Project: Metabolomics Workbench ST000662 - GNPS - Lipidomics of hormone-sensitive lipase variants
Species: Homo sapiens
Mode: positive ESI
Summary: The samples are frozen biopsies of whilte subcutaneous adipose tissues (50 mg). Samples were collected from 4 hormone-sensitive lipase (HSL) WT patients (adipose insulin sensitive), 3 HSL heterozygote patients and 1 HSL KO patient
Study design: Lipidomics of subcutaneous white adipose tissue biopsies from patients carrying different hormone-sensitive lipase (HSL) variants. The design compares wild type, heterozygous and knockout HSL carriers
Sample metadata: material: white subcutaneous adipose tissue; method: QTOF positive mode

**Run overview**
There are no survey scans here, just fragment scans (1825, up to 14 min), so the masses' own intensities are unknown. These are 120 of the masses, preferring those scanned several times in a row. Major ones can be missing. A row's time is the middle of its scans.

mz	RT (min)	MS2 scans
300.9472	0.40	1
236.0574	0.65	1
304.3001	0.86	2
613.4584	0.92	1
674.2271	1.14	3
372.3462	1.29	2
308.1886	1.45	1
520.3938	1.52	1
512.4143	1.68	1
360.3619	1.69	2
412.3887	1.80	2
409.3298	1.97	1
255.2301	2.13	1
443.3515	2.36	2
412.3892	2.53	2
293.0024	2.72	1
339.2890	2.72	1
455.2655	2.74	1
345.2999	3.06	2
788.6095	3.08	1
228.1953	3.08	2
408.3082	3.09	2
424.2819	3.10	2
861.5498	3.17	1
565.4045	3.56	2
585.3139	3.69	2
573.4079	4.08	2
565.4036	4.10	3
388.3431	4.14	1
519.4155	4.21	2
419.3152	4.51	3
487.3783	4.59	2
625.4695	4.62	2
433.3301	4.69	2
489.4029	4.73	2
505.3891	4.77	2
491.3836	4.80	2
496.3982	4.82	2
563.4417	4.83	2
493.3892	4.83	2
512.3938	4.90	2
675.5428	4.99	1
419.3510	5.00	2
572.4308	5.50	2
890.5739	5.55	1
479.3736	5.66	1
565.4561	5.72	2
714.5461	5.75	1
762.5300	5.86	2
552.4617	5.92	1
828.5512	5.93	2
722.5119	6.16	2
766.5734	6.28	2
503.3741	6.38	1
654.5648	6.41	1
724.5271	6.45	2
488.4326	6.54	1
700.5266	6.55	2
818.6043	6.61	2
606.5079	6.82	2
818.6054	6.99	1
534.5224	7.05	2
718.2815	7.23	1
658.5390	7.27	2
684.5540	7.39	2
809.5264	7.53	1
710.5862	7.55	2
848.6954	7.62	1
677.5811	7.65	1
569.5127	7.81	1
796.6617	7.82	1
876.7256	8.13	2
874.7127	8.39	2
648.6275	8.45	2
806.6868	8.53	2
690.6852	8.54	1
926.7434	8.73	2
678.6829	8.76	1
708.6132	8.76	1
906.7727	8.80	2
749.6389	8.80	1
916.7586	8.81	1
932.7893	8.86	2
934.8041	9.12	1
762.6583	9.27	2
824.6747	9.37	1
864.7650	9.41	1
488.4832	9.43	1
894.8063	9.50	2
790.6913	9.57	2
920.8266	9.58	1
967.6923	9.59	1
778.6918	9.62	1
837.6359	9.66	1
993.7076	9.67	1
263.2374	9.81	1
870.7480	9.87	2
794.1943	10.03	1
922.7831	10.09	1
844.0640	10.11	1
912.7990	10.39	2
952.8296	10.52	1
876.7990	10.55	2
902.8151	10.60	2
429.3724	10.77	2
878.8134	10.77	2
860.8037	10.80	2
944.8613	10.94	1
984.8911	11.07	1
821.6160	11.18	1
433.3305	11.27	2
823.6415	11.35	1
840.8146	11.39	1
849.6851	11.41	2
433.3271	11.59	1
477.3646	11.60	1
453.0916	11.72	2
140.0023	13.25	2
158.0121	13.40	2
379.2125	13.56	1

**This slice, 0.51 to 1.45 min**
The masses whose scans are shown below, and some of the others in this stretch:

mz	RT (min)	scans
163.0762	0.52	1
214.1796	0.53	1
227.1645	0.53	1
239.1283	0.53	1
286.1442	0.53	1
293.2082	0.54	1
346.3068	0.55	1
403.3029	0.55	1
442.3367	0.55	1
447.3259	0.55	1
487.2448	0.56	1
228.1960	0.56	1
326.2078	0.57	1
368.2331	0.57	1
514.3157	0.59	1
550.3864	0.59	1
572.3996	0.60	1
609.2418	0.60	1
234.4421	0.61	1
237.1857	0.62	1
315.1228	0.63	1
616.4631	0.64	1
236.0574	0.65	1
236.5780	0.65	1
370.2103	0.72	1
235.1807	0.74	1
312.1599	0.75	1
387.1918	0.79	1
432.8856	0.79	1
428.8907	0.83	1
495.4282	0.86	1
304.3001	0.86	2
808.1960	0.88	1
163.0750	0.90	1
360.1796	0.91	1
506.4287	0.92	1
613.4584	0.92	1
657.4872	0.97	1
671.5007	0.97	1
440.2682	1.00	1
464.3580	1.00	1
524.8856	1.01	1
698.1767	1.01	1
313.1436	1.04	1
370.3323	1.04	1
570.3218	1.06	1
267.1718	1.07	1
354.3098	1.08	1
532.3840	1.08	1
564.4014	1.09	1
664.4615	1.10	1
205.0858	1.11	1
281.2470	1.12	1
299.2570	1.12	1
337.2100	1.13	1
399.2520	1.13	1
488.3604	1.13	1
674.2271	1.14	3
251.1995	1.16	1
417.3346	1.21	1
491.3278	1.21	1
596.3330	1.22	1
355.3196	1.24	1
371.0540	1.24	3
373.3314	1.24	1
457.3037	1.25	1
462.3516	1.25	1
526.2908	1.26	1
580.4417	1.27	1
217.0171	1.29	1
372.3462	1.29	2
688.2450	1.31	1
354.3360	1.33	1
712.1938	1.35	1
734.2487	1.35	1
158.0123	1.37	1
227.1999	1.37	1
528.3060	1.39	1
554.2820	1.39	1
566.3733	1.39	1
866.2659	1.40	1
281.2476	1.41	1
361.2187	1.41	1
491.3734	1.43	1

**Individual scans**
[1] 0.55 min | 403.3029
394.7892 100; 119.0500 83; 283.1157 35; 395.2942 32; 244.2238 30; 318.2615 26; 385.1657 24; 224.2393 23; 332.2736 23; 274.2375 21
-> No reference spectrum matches. No confident formula.

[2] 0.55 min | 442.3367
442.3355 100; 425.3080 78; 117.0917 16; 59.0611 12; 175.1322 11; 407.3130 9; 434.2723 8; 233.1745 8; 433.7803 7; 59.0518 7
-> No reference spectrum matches. No confident formula. Small ions: 117.0917 C6H13O2+, 59.0611 C2H7N2+.

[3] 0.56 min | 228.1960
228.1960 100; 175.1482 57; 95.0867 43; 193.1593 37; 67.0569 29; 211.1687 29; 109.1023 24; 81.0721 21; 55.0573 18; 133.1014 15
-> Composition C13H26NO2+; not identified further. (p = 1.00).
Peaks:
  95.0867 = C7H11+
  109.1023 = C8H13+
  133.1014 = C10H13+
  175.1482 = C13H19+ (loss of 2 H2O + NH3)
  193.1593 = C13H21O+ (loss of H2O + NH3)
  211.1687 = C13H23O2+ (loss of NH3)
  228.1960 = C13H26NO2+ (precursor)

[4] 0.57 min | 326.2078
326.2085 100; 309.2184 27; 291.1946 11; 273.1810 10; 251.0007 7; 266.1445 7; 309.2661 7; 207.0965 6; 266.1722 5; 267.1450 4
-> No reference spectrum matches. No confident formula.

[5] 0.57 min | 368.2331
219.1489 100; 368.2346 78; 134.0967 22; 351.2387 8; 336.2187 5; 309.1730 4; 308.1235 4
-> Best ion formula, uncertain: C22H30N3O2+. (p = 0.70).
Peaks:
  134.0967 = C9H12N+
  219.1489 = C13H19N2O+
  368.2346 = C22H30N3O2+ (precursor)

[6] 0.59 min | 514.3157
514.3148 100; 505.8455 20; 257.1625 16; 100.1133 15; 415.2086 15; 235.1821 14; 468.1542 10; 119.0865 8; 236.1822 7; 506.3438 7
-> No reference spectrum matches. No confident formula. Small ions: 119.0865 C9H11+, 100.1133 C6H14N+.

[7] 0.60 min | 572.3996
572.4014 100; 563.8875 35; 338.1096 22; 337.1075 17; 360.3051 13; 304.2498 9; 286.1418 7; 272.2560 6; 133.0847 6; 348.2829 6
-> Best ion formula, uncertain: C27H58NO11+. The call may need more than this one scan.

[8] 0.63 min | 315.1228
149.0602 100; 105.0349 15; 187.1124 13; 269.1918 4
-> [M+H]+ of C18H18O5; best candidate, uncertain: Diethylene glycol dibenzoate, O=C(OCCOCCOC(=O)c1ccccc1)c1ccccc1. This scan alone may not settle the call. (p = 0.51).
Candidates for C18H18O5 [M+H]+, with the chance of each:
  Diethylene glycol dibenzoate, O=C(OCCOCCOC(=O)c1ccccc1)c1ccccc1 51%
  other 49%
Peaks:
  149.0602 = C9H9O2+
  187.1124 = C13H15O+

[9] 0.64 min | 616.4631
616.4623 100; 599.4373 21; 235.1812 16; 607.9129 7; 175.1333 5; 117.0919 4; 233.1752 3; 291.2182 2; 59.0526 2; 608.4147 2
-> [M+NH4]+ of C30H62O11; best candidate, uncertain: PPG (10), CC(O)COC(C)COC(C)COC(C)COC(C)COC(C)COC(C)COC(C)COC(C)COC(C)CO. This scan alone may not settle the call. (p = 0.62).
Candidates for C30H62O11 [M+NH4]+, with the chance of each:
  PPG (10), CC(O)COC(C)COC(C)COC(C)COC(C)COC(C)COC(C)COC(C)COC(C)COC(C)CO 62%
  CC(O)COC(C)COC(C)COC(C)COC(C)COCC(C)OCC(C)OCC(C)OCC(C)OCC(C)O 10%
  other 28%
Peaks:
  117.0919 = C6H13O2+
  175.1333 = C9H19O3+
  233.1752 = C12H25O4+
  291.2182 = C15H31O5+
  599.4373 = C30H63O11+ (loss of NH3)
  616.4623 = C30H66NO11+ (precursor)

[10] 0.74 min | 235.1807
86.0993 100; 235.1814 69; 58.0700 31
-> Best ion formula, uncertain: C14H23N2O+. This scan alone may not settle the call. Some main peaks are unassigned, so the spectrum may be mixed.

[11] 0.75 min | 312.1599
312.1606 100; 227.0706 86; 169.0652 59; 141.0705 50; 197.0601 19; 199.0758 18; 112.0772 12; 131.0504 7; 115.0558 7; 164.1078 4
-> Composition C19H22NO3+; not identified further. (p = 1.00).
Peaks:
  131.0504 = C9H7O+
  141.0705 = C11H9+
  164.1078 = C10H14NO+
  169.0652 = C12H9O+
  197.0601 = C13H9O2+
  199.0758 = C13H11O2+
  227.0706 = C14H11O3+ (loss of C5H11N)
  312.1606 = C19H22NO3+ (precursor)

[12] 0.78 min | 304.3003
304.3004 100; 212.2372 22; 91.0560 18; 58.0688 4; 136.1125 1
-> Composition C21H38N+; not identified further. This scan alone may not settle the call.

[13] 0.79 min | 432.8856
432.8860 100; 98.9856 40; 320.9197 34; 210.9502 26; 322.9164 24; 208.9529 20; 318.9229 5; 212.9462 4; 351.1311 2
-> Likely inorganic or metal-containing ion. (p = 0.80)

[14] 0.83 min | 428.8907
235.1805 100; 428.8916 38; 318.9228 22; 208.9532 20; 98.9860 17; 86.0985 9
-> Composition C9H16Cl6O4P+; not identified further. Some main peaks are unassigned, so the spectrum may be mixed.

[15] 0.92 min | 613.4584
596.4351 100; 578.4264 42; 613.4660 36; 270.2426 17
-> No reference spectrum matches. No confident formula. Losses from the precursor: NH3 to 596.4351, H2O + NH3 to 578.4264.

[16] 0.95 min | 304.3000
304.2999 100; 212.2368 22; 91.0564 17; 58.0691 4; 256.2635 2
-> Composition C21H38N+; not identified further. This scan alone may not settle the call. (p = 0.98).
Peaks:
  212.2368 = C14H30N+ (loss of C7H8)
  304.2999 = C21H38N+ (precursor)

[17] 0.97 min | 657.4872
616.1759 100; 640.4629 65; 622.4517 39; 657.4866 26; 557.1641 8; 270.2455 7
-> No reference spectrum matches. No confident formula. Losses from the precursor: NH3 to 640.4629, H2O + NH3 to 622.4517.

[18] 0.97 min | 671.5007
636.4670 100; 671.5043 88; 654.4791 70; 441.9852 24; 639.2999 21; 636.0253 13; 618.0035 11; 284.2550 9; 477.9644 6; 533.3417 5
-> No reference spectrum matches. No confident formula. Losses from the precursor: NH3 to 654.4791, H2O + NH3 to 636.4670.

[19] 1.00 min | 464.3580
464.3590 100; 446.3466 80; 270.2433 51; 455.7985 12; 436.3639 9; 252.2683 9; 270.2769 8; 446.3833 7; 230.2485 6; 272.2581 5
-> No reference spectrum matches. Formula candidates: C24H50NO7+, score 0.77. If right, neutral C24H49NO7, [M+H]+. If C24H50NO7+: fragment formulas: 446.3466 C24H48NO6+, 436.3639 C23H50NO6+, 272.2581 C16H34NO2+, 270.2433 C16H32NO2+, 252.2683 C17H34N+, 230.2485 C14H32NO+. Losses from the precursor: CO to 436.3639.

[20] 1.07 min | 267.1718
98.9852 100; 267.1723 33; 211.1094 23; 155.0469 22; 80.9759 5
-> Best structure, with high confidence: Tributyl phosphate, CCCCOP(=O)(OCCCC)OCCCC (C12H27O4P, [M+H]+). (p = 0.92).
Candidates for C12H27O4P [M+H]+, with the chance of each:
  Tributyl phosphate, CCCCOP(=O)(OCCCC)OCCCC 92%
  other 8%
Peaks:
  98.9852 = H4O4P+
  155.0469 = C4H12O4P+
  211.1094 = C8H20O4P+ from *OP(=O)(OCCCC)OCCCC
  267.1723 = C12H28O4P+ (precursor)

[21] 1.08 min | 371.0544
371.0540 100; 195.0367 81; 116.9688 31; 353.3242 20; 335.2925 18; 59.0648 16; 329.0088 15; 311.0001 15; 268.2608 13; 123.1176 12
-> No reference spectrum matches. No confident formula. Losses from the precursor: C3H6 to 329.0088. Small ions: 123.1176 C9H15+.

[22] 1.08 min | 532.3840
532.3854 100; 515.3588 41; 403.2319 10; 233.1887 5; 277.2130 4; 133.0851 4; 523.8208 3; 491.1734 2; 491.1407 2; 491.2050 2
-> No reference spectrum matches. No confident formula. Losses from the precursor: NH3 to 515.3588.

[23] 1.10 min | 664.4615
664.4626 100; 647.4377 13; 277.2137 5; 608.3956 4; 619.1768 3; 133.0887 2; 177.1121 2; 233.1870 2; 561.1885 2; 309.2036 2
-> Best ion formula, uncertain: C34H66NO11+. The call may need more than this one scan.

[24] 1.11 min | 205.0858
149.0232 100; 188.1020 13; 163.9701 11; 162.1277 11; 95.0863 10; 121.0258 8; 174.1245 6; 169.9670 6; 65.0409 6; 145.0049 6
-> Composition C12H13O3+; not identified further. (p = 0.98).
Peaks:
  149.0232 = C8H5O3+ (loss of C4H8)

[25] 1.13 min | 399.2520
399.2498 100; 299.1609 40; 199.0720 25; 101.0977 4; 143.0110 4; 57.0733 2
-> Tri(butoxyethyl)phosphate, C18H39O7P, [M+H]+, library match (level 2). SMILES CCCCOCCOP(=O)(OCCOCCCC)OCCOCCCC.
Peaks:
  143.0110 = C2H8O5P+
  199.0720 = C6H16O5P+
  299.1609 = C12H28O6P+ from *OP(=O)(OCCOCCCC)OCCOCCCC
  399.2498 = C18H40O7P+ (precursor)

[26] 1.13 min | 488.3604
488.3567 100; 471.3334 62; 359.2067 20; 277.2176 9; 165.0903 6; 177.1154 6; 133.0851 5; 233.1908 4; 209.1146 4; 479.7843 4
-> [M+NH4]+ of C26H46O7, probably CC(C)(C)CC(C)(C)c1ccc(OCCOCCOCCOCCOCCOCCO)cc1. (p = 0.77).
Candidates for C26H46O7 [M+NH4]+, with the chance of each:
  CC(C)(C)CC(C)(C)c1ccc(OCCOCCOCCOCCOCCOCCO)cc1 77%
  other 23%
Peaks:
  165.0903 = C10H13O2+
  233.1908 = C16H25O+ from *CCOc1ccc(C(C)(C)CC(C)(C)C)cc1
  359.2067 = C18H31O7+ from *c1ccc(OCCOCCOCCOCCOCCOCCO)cc1
  471.3334 = C26H47O7+ (loss of NH3)
  488.3567 = C26H50NO7+ (precursor)

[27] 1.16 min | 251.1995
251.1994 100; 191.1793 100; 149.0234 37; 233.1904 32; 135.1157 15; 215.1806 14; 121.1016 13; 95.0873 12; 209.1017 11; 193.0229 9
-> Best ion formula, uncertain: C16H27O2+. The call may need more than this one scan. (p = 0.62).
Peaks:
  121.1016 = C9H13+
  191.1793 = C14H23+ (loss of C2H4O2)
  215.1806 = C16H23+ (loss of 2 H2O)
  233.1904 = C16H25O+ (loss of H2O)
  251.1994 = C16H27O2+ (precursor)

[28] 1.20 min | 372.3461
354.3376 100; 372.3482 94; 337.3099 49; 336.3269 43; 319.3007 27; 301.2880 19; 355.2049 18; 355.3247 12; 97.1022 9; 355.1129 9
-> Likely formula C22H45NO3 ([M+H]+, ion C22H46NO3+). (p = 0.87).
Peaks:
  97.1022 = C7H13+
  301.2880 = C22H37+
  319.3007 = C22H39O+ (loss of 2 H2O + NH3)
  336.3269 = C22H42NO+ (loss of 2 H2O)
  337.3099 = C22H41O2+ (loss of H2O + NH3)
  354.3376 = C22H44NO2+ (loss of H2O)
  372.3482 = C22H46NO3+ (precursor)

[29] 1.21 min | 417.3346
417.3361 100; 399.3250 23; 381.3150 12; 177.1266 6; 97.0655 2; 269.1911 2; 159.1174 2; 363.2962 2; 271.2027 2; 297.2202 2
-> Likely formula C27H44O3 ([M+H]+, ion C27H45O3+). (p = 0.79).
Candidates for C27H44O3 [M+H]+, with the chance of each:
  7alpha,26-dihydroxycholest-4-en-3-one, CC(CO)CCCC(C)C1CCC2C3C(O)CC4=CC(=O)CCC4(C)C3CCC12C 44%
  7alpha,24-dihydroxycholest-4-en-3-one, CC(C)C(O)CCC(C)C1CCC2C3C(O)CC4=CC(=O)CCC4(C)C3CCC12C 5%
  Secalciferol, C=C1CCC(O)CC1=CC=C1CCCC2(C)C1CCC2C(C)CCC(O)C(C)(C)O 5%
  epoxy-7alpha-hydroxycholesterol, CC(CCC1OC1(C)C)C1CCC2C3C(O)C=C4CC(O)CCC4(C)C3CCC12C 4%
  CC(CO)CCCC(C)C1CCC2C3CCC4=CC(=O)CCC4(C)C3CC(O)C12C (in silico) 3%
  other 39%
Peaks:
  97.0655 = C6H9O+
  159.1174 = C12H15+
  177.1266 = C12H17O+
  381.3150 = C27H41O+ (loss of 2 H2O)
  399.3250 = C27H43O2+ (loss of H2O)
  417.3361 = C27H45O3+ (precursor)

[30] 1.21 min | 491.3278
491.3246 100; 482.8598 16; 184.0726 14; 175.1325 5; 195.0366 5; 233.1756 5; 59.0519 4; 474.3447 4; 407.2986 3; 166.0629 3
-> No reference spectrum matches. No confident formula.

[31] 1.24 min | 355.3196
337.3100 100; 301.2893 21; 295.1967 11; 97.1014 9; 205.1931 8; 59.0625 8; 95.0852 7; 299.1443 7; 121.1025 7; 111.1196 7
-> Appears at about the same time as scan 28, and together they fit one molecule, C22H45NO3, as [M+H]+ there and [M+H-NH3]+ here. The ion is then C22H43O3+.
Candidates for C22H42O3 [M+H]+, with the chance of each:
  3-hexyl-4-[(2R)-2-hydroxytridecyl]oxetan-2-one, CCCCCCCCCCCC(O)CC1OC(=O)C1CCCCCC 9%
  3-hexyl-4-hydroxy-6-undecyloxan-2-one, CCCCCCCCCCCC1CC(O)C(CCCCCC)C(=O)O1 4%
  10-oxo-docosanoic acid, CCCCCCCCCCCCC(=O)CCCCCCCCC(=O)O 3%
  other 84%
Peaks:
  95.0852 = C7H11+
  97.1014 = C7H13+
  121.1025 = C9H13+
  301.2893 = C22H37+ (loss of 3 H2O)
  337.3100 = C22H41O2+ (loss of H2O)

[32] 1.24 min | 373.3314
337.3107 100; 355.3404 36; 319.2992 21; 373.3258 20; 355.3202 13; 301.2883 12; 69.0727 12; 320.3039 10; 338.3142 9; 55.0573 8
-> Likely formula C22H44O4 ([M+H]+, ion C22H45O4+). (p = 0.96).
Candidates for C22H44O4 [M+H]+, with the chance of each:
  11,14-dihydroxydocosanoic acid, CCCCCCCCC(O)CCC(O)CCCCCCCCCC(=O)O 27%
  10,13-dihydroxydocosanoic acid, CCCCCCCCCC(O)CCC(O)CCCCCCCCC(=O)O 15%
  12,15-dihydroxydocosanoic acid, CCCCCCCC(O)CCC(O)CCCCCCCCCCC(=O)O 9%
  13,14-dihydroxy-docosanoic acid, CCCCCCCCC(O)C(O)CCCCCCCCCCCC(=O)O 5%
  other 44%
Peaks:
  301.2883 = C22H37+
  319.2992 = C22H39O+ (loss of 3 H2O)
  337.3107 = C22H41O2+ (loss of 2 H2O)
  355.3202 = C22H43O3+ (loss of H2O)

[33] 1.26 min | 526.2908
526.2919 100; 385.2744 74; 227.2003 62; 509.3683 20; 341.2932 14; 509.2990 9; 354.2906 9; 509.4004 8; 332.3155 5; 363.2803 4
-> LPE 22:6, C27H44NO7P, [M+H]+; lysophosphatidylethanolamine by its class-specific fragments.
Peaks:
  227.2003 = C14H27O2+
  385.2744 = C25H37O3+
  526.2919 = C27H45NO7P+ (precursor)

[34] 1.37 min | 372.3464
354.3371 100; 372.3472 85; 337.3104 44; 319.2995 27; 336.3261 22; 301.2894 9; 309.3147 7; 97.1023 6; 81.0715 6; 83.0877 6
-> Likely formula C22H45NO3 ([M+H]+, ion C22H46NO3+). (p = 0.88).
Peaks:
  97.1023 = C7H13+
  301.2894 = C22H37+
  309.3147 = C21H41O+ (loss of CH5NO2)
  319.2995 = C22H39O+ (loss of 2 H2O + NH3)
  336.3261 = C22H42NO+ (loss of 2 H2O)
  337.3104 = C22H41O2+ (loss of H2O + NH3)
  354.3371 = C22H44NO2+ (loss of H2O)
  372.3472 = C22H46NO3+ (precursor)

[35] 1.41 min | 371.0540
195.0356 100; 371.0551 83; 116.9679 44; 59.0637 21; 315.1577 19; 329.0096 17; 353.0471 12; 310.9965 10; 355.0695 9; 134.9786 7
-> Likely metal adduct ion. (p = 0.78)

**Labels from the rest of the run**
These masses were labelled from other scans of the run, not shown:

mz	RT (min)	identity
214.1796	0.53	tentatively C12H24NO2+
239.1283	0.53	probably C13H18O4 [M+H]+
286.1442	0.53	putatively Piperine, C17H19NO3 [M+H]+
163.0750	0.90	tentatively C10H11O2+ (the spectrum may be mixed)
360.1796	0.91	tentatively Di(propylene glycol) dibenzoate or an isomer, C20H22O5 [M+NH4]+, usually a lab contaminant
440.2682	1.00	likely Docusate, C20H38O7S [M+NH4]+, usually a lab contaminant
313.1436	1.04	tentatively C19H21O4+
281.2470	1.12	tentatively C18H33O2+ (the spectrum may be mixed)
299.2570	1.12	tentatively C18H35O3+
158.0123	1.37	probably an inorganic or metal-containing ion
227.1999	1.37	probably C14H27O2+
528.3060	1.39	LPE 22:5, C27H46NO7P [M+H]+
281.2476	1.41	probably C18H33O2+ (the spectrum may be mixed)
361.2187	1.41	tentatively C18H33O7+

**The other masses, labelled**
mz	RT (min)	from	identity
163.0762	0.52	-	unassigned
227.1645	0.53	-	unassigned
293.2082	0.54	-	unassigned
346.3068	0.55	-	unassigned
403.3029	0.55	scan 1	unassigned
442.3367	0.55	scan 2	unassigned
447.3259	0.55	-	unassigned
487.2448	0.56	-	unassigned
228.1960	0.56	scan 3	C13H26NO2+
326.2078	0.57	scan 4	unassigned
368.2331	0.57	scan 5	tentatively C22H30N3O2+
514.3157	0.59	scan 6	unassigned
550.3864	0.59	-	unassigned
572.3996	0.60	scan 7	tentatively C27H58NO11+
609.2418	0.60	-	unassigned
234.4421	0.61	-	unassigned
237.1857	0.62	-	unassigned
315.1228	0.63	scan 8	tentatively Diethylene glycol dibenzoate, C18H18O5 [M+H]+, usually a lab contaminant
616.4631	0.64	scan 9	tentatively PPG (10), C30H62O11 [M+NH4]+, usually a lab contaminant
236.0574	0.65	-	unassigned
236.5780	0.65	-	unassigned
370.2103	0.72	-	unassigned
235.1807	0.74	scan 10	tentatively C14H23N2O+ (the spectrum may be mixed)
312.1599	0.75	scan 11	C19H22NO3+
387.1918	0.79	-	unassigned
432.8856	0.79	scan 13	probably an inorganic or metal-containing ion
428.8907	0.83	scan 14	probably C9H16Cl6O4P+ (the spectrum may be mixed)
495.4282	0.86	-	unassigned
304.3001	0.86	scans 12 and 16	probably C21H38N+
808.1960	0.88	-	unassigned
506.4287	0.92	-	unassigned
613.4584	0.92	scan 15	unassigned
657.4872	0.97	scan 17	unassigned
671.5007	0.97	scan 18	unassigned
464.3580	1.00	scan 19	unassigned
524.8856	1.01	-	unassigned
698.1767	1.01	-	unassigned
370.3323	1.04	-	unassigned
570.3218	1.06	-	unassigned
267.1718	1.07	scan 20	Tributyl phosphate, C12H27O4P [M+H]+, usually a lab contaminant
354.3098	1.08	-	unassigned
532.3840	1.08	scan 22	unassigned
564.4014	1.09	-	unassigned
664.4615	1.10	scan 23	tentatively C34H66NO11+
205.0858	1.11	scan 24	C12H13O3+
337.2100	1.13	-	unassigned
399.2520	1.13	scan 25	putatively Tri(butoxyethyl)phosphate, C18H39O7P [M+H]+, usually a lab contaminant
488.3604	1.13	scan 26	likely CC(C)(C)CC(C)(C)c1ccc(OCCOCCOCCOCCOCCOCCO)cc1, C26H46O7 [M+NH4]+, usually a lab contaminant
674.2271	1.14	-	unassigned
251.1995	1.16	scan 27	tentatively C16H27O2+
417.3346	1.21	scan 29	probably C27H44O3 [M+H]+
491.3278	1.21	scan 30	unassigned
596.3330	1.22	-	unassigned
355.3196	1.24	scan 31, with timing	probably [M+H-NH3]+ of the molecule that gives 372.3462 (C22H45NO3)
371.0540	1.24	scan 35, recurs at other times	probably a metal adduct ion (perhaps background, or a peak's tail)
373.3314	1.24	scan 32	probably C22H44O4 [M+H]+
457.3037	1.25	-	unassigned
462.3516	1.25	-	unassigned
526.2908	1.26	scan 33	LPE 22:6, C27H44NO7P [M+H]+
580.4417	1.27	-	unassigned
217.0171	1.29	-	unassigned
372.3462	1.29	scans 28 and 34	probably C22H45NO3 [M+H]+
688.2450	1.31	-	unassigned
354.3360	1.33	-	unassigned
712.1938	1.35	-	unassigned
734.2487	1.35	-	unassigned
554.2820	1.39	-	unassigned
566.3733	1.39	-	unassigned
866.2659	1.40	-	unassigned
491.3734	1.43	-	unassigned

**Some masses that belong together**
- At 1.29 min, 2 masses probably come from one molecule, C22H45NO3: 372.3462 [M+H]+ and 355.3196 [M+H-NH3]+.